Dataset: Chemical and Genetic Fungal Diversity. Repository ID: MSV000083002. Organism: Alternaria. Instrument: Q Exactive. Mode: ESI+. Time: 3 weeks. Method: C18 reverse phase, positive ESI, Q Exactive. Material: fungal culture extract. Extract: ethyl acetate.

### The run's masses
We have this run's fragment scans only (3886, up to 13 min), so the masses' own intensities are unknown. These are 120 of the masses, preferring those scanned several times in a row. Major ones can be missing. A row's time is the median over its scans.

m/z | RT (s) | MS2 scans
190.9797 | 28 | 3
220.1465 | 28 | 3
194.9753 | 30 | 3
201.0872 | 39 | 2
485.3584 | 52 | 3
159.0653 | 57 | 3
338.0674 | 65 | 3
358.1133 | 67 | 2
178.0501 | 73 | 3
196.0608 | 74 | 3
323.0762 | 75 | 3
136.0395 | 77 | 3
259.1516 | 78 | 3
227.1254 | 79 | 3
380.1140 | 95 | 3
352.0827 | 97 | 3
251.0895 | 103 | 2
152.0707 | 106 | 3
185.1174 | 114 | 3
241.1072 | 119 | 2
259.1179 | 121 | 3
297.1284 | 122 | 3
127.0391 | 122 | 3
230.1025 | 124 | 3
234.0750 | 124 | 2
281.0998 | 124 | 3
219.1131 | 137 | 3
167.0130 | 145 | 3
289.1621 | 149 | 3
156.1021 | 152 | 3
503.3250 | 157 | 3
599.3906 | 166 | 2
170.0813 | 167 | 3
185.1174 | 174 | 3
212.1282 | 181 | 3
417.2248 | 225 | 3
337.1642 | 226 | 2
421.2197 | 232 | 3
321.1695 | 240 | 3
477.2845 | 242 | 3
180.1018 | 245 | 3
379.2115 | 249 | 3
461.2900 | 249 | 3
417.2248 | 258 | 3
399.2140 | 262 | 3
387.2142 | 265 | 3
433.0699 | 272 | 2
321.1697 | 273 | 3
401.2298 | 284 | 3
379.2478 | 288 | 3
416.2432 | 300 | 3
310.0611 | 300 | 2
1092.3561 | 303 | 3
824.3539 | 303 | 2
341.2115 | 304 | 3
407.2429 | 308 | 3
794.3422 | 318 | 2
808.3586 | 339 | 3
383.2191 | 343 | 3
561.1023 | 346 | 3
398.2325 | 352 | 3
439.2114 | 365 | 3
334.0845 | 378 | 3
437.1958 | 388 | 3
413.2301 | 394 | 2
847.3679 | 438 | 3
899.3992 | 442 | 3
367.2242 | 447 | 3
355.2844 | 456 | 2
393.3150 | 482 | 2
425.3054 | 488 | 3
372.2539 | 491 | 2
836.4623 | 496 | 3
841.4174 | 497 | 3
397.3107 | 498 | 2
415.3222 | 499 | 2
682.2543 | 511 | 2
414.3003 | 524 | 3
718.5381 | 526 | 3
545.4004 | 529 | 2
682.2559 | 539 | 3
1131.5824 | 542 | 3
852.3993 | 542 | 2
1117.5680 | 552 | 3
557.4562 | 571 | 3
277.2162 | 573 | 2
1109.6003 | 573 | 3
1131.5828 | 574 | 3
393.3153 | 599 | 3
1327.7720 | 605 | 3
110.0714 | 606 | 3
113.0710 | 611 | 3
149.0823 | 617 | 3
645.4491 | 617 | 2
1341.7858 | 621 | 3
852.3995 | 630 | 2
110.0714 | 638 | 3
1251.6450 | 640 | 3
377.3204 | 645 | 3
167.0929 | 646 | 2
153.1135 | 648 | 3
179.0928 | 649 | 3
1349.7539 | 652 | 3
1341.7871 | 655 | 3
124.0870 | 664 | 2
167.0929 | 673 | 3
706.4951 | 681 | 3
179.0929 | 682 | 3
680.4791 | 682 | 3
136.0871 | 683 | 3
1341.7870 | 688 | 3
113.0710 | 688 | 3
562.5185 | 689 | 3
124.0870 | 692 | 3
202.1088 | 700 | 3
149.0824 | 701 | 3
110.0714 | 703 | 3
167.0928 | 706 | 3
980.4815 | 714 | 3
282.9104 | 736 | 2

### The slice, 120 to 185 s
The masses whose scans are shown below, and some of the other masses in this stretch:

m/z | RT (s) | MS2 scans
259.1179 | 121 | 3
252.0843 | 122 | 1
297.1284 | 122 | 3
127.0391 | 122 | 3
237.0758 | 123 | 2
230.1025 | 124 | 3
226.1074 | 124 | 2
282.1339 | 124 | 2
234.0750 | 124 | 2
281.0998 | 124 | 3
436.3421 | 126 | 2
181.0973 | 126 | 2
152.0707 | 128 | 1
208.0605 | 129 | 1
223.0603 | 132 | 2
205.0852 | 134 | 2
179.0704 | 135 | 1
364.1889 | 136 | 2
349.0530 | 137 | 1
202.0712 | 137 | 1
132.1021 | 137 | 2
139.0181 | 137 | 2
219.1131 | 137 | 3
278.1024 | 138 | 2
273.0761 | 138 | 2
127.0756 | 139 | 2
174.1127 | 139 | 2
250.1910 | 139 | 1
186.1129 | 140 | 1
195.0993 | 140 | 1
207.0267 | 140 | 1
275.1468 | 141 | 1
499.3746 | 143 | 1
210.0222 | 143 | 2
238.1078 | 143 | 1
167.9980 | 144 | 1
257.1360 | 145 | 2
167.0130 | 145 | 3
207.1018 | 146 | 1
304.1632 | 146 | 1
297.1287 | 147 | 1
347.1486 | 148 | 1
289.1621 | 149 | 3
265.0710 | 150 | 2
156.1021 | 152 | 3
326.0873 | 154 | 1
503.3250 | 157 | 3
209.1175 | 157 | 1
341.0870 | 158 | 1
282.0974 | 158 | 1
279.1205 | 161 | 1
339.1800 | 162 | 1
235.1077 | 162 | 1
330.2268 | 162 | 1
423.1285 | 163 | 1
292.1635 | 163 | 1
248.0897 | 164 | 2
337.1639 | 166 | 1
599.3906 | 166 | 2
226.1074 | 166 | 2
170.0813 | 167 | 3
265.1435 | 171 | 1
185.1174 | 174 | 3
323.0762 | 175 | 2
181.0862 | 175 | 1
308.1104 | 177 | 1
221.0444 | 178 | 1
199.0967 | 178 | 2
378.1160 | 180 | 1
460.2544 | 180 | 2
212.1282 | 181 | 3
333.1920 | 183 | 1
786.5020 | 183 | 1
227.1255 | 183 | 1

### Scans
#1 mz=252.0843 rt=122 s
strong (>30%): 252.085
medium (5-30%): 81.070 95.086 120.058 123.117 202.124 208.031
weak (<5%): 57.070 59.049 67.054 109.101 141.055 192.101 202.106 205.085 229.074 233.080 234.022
The ion is C10H15NNaO5+. This ion alone may not settle the call. Estimated probability 0.93.
Assigned peaks: 252.085: C10H15NNaO5+ (precursor); 141.055: C7H9O3+; 120.058: C8H8O+•; 109.101: C8H13+; 95.086: C7H11+; 81.070: C6H9+; 67.054: C5H7+; 59.049: C3H7O+; 57.070: C4H9+

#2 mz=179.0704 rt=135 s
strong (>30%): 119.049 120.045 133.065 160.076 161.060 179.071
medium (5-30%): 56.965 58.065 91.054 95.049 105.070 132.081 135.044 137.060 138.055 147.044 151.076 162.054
Likely formula C10H10O3 ([M+H]+, ion C10H11O3+). Estimated probability 0.87.
Assigned peaks: 179.071: C10H11O3+ (precursor); 161.060: C10H9O2+; 151.076: C9H11O2+; 147.044: C9H7O2+; 137.060: C8H9O2+; 135.044: C8H7O2+; 133.065: C9H9O+; 119.049: C8H7O+; 105.070: C8H9+; 95.049: C6H7O+; 91.054: C7H7+

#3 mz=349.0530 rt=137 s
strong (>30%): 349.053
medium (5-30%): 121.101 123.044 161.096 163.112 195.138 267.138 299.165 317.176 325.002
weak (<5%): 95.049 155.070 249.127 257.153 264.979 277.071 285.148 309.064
Low-mass fragments fit 155.070 C8H11O3+, 123.044 C7H7O2+, 121.101 C9H13+, 95.049 C6H7O+.

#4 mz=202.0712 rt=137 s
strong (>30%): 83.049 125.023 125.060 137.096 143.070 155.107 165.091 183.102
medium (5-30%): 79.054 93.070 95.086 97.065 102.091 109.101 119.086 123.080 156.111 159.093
Tentative composition C8H12NO5+.

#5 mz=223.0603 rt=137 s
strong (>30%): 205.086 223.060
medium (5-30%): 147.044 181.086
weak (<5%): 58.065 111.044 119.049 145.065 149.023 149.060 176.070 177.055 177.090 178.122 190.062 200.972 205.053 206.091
Likely formula C11H10O5 ([M+H]+, ion C11H11O5+).

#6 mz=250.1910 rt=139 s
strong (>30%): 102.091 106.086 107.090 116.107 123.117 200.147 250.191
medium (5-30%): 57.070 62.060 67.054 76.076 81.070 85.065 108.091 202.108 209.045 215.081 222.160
Low-mass fragments fit 123.117 C9H15+, 116.107 C6H14NO+, 102.091 C5H12NO+, 85.065 C5H9O+, 81.070 C6H9+, 76.076 C3H10NO+, 67.054 C5H7+, 62.060 C2H8NO+, 57.070 C4H9+.

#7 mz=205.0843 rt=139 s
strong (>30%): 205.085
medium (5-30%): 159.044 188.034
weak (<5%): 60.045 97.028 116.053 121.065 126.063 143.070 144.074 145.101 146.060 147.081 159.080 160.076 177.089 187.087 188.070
Tentative composition C10H14NaO3+. This scan alone may not settle the call.

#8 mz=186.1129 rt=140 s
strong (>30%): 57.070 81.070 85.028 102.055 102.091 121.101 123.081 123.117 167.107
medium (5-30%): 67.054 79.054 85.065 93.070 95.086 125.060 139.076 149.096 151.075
Likely formula C9H15NO3 ([M+H]+, ion C9H16NO3+). Estimated probability 0.81.
Assigned peaks: 151.075: C9H11O2+; 139.076: C8H11O2+; 125.060: C7H9O2+; 123.081: C8H11O+; 102.091: C5H12NO+; 102.055: C4H8NO2+; 95.086: C7H11+; 93.070: C7H9+; 85.065: C5H9O+; 85.028: C4H5O2+; 81.070: C6H9+; 79.054: C6H7+; 67.054: C5H7+; 57.070: C4H9+
Candidates for C9H15NO3 [M+H]+, with the chance of each: CC(=O)CC(=O)NC(=O)CC(C)C (in silico) 7%; 2-methyl-N-(3-oxobutanoyl)butanamide, CCC(C)C(=O)NC(=O)CC(C)=O 6%; N-(3-oxobutanoyl)pentanamide, CCCCC(=O)NC(=O)CC(C)=O 4%; none of these 83%

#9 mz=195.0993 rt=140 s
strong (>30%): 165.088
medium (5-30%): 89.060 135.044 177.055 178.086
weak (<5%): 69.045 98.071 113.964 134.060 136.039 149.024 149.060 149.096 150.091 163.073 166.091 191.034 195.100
The ion is C9H16NaO3+. Possibly formed in the source. Estimated probability 0.93.
Assigned peaks: 195.100: C9H16NaO3+ (precursor); 165.088: C8H14NaO2+; 89.060: C4H9O2+

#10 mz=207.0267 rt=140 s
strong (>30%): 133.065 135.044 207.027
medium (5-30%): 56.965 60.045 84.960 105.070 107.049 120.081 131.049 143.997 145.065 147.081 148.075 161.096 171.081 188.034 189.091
Tentative composition C8H8NaO5+. This ion alone may not settle the call.

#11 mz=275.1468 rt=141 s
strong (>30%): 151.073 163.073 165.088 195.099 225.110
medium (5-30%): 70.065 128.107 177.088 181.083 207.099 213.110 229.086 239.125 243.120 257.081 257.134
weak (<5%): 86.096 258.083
Tentative composition C9H19N6O4+. Estimated probability 0.61.
Assigned peaks: 243.120: C8H15N6O3+; 239.125: C9H15N6O2+; 225.110: C8H13N6O2+; 213.110: C7H13N6O2+; 207.099: C8H11N6O+; 195.099: C7H11N6O+; 181.083: C6H9N6O+; 177.088: C7H9N6+; 165.088: C6H9N6+; 163.073: C6H7N6+; 86.096: C5H12N+; 70.065: C4H8N+
Candidates for C9H18N6O4 [M+H]+, with the chance of each: COCN(CO)c1nc(N)nc(N(CO)COC)n1 (in silico) 9%; COCN(COC)c1nc(N)nc(N(CO)CO)n1 7%; COCNc1nc(NCOC)nc(N(CO)CO)n1 4%; none of these 80%

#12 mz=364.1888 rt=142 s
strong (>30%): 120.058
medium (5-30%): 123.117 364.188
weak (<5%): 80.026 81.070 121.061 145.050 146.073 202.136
Likely formula C17H30ClNO5 ([M+H]+, ion C17H31ClNO5+). Estimated probability 0.77.
Assigned peaks: 364.188: C17H31ClNO5+ (precursor); 123.117: C9H15+; 120.058: C5H11ClN+
Candidates for C17H30ClNO5 [M+H]+, with the chance of each: CC1(C)CC(OC(=O)CCC(=O)OCCO)CC(C)(C)N1CCCl (in silico) 18%; none of these 82%

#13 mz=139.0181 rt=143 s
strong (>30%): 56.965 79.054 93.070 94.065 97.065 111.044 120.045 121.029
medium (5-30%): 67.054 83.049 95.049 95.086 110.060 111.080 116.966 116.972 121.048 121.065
No confident match or formula.

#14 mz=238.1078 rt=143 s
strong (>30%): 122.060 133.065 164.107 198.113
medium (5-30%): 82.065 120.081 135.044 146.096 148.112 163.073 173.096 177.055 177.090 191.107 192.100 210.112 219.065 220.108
Precursor loses CO to 210.112, C2H2O3 to 164.107. Tentative formulas, best first: C12H16NO4+, score 0.76. If right, neutral C12H15NO4, [M+H]+. Assuming C12H16NO4+: fragments: 210.112 C11H16NO3+, 177.055 C10H9O3+, 164.107 C10H14NO+, 148.112 C10H14N+, 146.096 C10H12N+, 135.044 C8H7O2+, 133.065 C9H9O+, 122.060 C7H8NO+, 120.081 C8H10N+, 82.065 C5H8N+.

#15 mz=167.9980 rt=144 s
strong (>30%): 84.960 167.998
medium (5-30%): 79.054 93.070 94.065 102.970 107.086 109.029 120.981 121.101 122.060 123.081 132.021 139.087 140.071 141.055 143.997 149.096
Precursor loses HCl to 132.021.

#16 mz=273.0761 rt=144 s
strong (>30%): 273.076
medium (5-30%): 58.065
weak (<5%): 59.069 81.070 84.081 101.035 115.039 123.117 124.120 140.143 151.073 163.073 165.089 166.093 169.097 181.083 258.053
Tentative composition C15H13O5+.

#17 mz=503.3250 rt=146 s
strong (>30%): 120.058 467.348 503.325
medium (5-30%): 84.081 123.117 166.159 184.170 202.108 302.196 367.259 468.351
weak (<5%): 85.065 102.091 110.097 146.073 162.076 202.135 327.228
Precursor loses HCl to 467.348. Low-mass fragments fit 166.159 C11H20N+, 123.117 C9H15+, 84.081 C5H10N+. Commonly read as 84.081 (lysine or pipecolate immonium), though other structures fit.

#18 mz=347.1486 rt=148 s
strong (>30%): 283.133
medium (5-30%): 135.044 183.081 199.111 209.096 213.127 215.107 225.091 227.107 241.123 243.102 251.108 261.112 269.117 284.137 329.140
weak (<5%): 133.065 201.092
Tentative composition C19H23O6+. Estimated probability 0.60.
Assigned peaks: 283.133: C18H19O3+; 269.117: C17H17O3+; 261.112: C15H17O4+; 251.108: C17H15O2+; 243.102: C15H15O3+; 241.123: C16H17O2+; 227.107: C15H15O2+; 225.091: C15H13O2+; 215.107: C14H15O2+; 213.127: C15H17O+; 209.096: C15H13O+; 201.092: C13H13O2+; 199.111: C14H15O+; 183.081: C13H11O+; 135.044: C8H7O2+; 133.065: C9H9O+

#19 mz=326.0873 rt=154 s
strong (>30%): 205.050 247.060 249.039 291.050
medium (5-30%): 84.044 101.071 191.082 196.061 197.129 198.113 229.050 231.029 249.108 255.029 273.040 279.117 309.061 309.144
The ion is C14H16NO8+. Estimated probability 1.00.
Assigned peaks: 309.061: C14H13O8+; 291.050: C14H11O7+; 273.040: C14H9O6+; 249.039: C12H9O6+; 247.060: C13H11O5+; 231.029: C12H7O5+; 229.050: C13H9O4+; 205.050: C11H9O4+; 196.061: C9H10NO4+

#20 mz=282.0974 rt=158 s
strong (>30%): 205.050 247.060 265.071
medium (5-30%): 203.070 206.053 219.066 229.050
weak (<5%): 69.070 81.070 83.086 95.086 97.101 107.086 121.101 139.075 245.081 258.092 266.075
Likely formula C13H12O6 ([M+NH4]+, ion C13H16NO6+). Estimated probability 0.90.
Assigned peaks: 265.071: C13H13O6+; 247.060: C13H11O5+; 229.050: C13H9O4+; 219.066: C12H11O4+; 205.050: C11H9O4+; 203.070: C12H11O3+; 121.101: C9H13+; 83.086: C6H11+; 69.070: C5H9+

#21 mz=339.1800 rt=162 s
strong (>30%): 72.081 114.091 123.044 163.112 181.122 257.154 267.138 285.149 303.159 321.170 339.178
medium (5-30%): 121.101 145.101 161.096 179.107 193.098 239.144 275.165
Precursor loses H2O to 321.170, 2 H2O to 303.159, 3 H2O to 285.149, CH2O2 + H2O to 275.165. Low-mass fragments fit 163.112 C11H15O+, 145.101 C11H13+, 123.044 C7H7O2+, 121.101 C9H13+, 114.091 C6H12NO+, 72.081 C4H10N+.

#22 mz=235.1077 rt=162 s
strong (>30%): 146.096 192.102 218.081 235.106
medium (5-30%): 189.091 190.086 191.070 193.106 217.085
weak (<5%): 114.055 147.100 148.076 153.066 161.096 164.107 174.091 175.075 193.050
Likely formula C12H14N2O3 ([M+H]+, ion C12H15N2O3+). Estimated probability 0.84.
Assigned peaks: 235.106: C12H15N2O3+ (precursor); 218.081: C12H12NO3+; 192.102: C11H14NO2+; 191.070: C11H11O3+; 190.086: C11H12NO2+; 175.075: C11H11O2+; 174.091: C11H12NO+; 146.096: C10H12N+

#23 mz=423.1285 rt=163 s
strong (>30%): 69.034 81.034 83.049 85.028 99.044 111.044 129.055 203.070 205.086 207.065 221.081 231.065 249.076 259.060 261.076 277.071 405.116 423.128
The ion is best explained as C20H23O10+.
Assigned peaks: 423.128: C20H23O10+ (precursor); 277.071: C14H13O6+; 261.076: C14H13O5+; 259.060: C14H11O5+; 249.076: C13H13O5+; 231.065: C13H11O4+; 221.081: C12H13O4+; 207.065: C11H11O4+; 205.086: C12H13O3+; 203.070: C12H11O3+; 129.055: C6H9O3+; 111.044: C6H7O2+; 99.044: C5H7O2+; 85.028: C4H5O2+; 83.049: C5H7O+; 81.034: C5H5O+; 69.034: C4H5O+

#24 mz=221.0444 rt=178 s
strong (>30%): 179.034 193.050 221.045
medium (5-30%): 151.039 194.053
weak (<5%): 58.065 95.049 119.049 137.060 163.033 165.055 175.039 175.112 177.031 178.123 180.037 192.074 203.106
The ion is C11H9O5+. Estimated probability 1.00.
Assigned peaks: 221.045: C11H9O5+ (precursor); 193.050: C10H9O4+; 179.034: C9H7O4+; 175.039: C10H7O3+; 151.039: C8H7O3+

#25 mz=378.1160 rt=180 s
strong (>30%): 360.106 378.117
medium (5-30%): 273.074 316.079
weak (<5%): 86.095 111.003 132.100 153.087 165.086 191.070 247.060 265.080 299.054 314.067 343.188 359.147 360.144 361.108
Tentative composition C16H21NNaO8+. Estimated probability 0.63.
Assigned peaks: 378.117: C16H21NNaO8+ (precursor); 360.106: C16H19NNaO7+; 316.079: C14H15NNaO6+; 273.074: C13H14NaO5+; 247.060: C13H11O5+

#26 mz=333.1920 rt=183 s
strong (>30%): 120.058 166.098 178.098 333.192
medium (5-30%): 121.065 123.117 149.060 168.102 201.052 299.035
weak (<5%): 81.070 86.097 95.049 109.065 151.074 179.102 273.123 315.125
C17H25N4O3+ fits the precursor's mass; [M+H]+ of C17H24N4O3. Structure not assigned.
Assigned peaks: 333.192: C17H25N4O3+ (precursor); 273.123: C15H17N2O3+; 201.052: C10H7N3O2+•; 178.098: C9H12N3O+; 166.098: C8H12N3O+; 149.060: C9H9O2+; 123.117: C9H15+; 121.065: C8H9O+; 120.058: C8H8O+•; 109.065: C7H9O+; 95.049: C6H7O+; 86.097: C5H12N+; 81.070: C6H9+

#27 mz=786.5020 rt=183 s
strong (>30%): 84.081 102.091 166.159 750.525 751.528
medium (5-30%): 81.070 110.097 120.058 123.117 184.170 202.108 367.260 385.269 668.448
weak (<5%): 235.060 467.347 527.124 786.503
Precursor loses HCl to 750.525. Low-mass fragments fit 166.159 C11H20N+, 123.117 C9H15+, 110.097 C7H12N+, 102.091 C5H12NO+, 84.081 C5H10N+, 81.070 C6H9+. Commonly read as 84.081 (lysine or pipecolate immonium), though other structures fit.

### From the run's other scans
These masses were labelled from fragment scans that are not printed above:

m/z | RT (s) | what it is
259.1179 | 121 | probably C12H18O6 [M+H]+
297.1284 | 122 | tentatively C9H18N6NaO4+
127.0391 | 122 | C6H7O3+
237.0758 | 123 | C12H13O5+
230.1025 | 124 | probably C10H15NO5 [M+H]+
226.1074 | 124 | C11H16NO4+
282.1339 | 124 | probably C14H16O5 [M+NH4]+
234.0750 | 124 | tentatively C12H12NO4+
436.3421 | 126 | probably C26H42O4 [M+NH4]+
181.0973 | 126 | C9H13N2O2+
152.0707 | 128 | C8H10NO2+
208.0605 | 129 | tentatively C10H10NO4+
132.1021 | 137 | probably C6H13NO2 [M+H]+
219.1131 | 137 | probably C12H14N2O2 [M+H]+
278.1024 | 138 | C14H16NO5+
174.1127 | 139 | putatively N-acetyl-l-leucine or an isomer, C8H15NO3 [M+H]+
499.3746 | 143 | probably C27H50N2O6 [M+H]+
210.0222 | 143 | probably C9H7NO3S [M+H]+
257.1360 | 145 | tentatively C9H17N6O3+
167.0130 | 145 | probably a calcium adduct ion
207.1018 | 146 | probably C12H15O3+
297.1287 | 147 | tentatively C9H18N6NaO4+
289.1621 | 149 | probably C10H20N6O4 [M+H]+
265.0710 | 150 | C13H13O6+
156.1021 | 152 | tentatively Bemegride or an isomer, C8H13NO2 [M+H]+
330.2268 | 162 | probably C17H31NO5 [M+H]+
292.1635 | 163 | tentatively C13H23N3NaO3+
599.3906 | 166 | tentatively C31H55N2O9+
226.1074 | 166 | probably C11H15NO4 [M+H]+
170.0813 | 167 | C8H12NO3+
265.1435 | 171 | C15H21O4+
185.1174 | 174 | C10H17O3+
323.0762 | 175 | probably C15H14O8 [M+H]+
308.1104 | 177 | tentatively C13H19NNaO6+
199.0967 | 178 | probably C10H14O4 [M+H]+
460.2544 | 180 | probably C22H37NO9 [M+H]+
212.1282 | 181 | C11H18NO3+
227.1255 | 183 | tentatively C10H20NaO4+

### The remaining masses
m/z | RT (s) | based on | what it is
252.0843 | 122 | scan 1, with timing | probably [M+Na]+ of the molecule that gives 230.1025 (C10H15NO5)
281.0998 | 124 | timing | probably [M+Na]+ of the molecule that gives 259.1179 (C12H18O6)
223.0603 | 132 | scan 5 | probably C11H10O5 [M+H]+
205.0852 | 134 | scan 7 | tentatively C10H14NaO3+
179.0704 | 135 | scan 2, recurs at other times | probably C10H10O3 [M+H]+ (perhaps background, or a peak's tail)
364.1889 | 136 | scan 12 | probably C17H30ClNO5 [M+H]+
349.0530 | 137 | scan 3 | no label
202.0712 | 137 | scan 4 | tentatively C8H12NO5+
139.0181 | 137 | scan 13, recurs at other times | no label (perhaps background, or a peak's tail)
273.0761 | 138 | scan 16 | tentatively C15H13O5+
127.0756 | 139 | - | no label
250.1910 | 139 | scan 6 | no label
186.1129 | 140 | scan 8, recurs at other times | probably C9H15NO3 [M+H]+ (perhaps background, or a peak's tail)
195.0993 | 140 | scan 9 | probably C9H16NaO3+
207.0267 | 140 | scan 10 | tentatively C8H8NaO5+
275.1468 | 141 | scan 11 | tentatively C9H19N6O4+
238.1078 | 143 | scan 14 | no label
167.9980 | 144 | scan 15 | no label
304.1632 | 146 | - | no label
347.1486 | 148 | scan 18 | tentatively C19H23O6+
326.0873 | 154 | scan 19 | C14H16NO8+
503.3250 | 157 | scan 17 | no label
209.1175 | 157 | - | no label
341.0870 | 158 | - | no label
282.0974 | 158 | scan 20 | probably C13H12O6 [M+NH4]+
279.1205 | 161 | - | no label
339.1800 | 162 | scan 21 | no label
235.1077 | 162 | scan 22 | probably C12H14N2O3 [M+H]+
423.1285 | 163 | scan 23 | C20H23O10+
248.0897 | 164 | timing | probably [M+Na]+ of the molecule that gives 226.1074 (C11H15NO4)
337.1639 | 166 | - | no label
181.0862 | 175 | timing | probably [M+H-H2O]+ of the molecule that gives 199.0967 (C10H14O4)
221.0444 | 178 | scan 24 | C11H9O5+
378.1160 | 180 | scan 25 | tentatively C16H21NNaO8+
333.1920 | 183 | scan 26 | probably C17H24N4O3 [M+H]+
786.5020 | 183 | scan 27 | no label

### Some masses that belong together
- At 121 s, 2 masses probably come from one molecule, C12H18O6: 259.1179 [M+H]+ and 281.0998 [M+Na]+.
- At 124 s, 2 masses probably come from one molecule, C10H15NO5: 230.1025 [M+H]+ and 252.0843 [M+Na]+.
- At 166 s, 2 masses probably come from one molecule, C11H15NO4: 226.1074 [M+H]+ and 248.0897 [M+Na]+.
- At 178 s, 2 masses probably come from one molecule, C10H14O4: 199.0967 [M+H]+ and 181.0862 [M+H-H2O]+.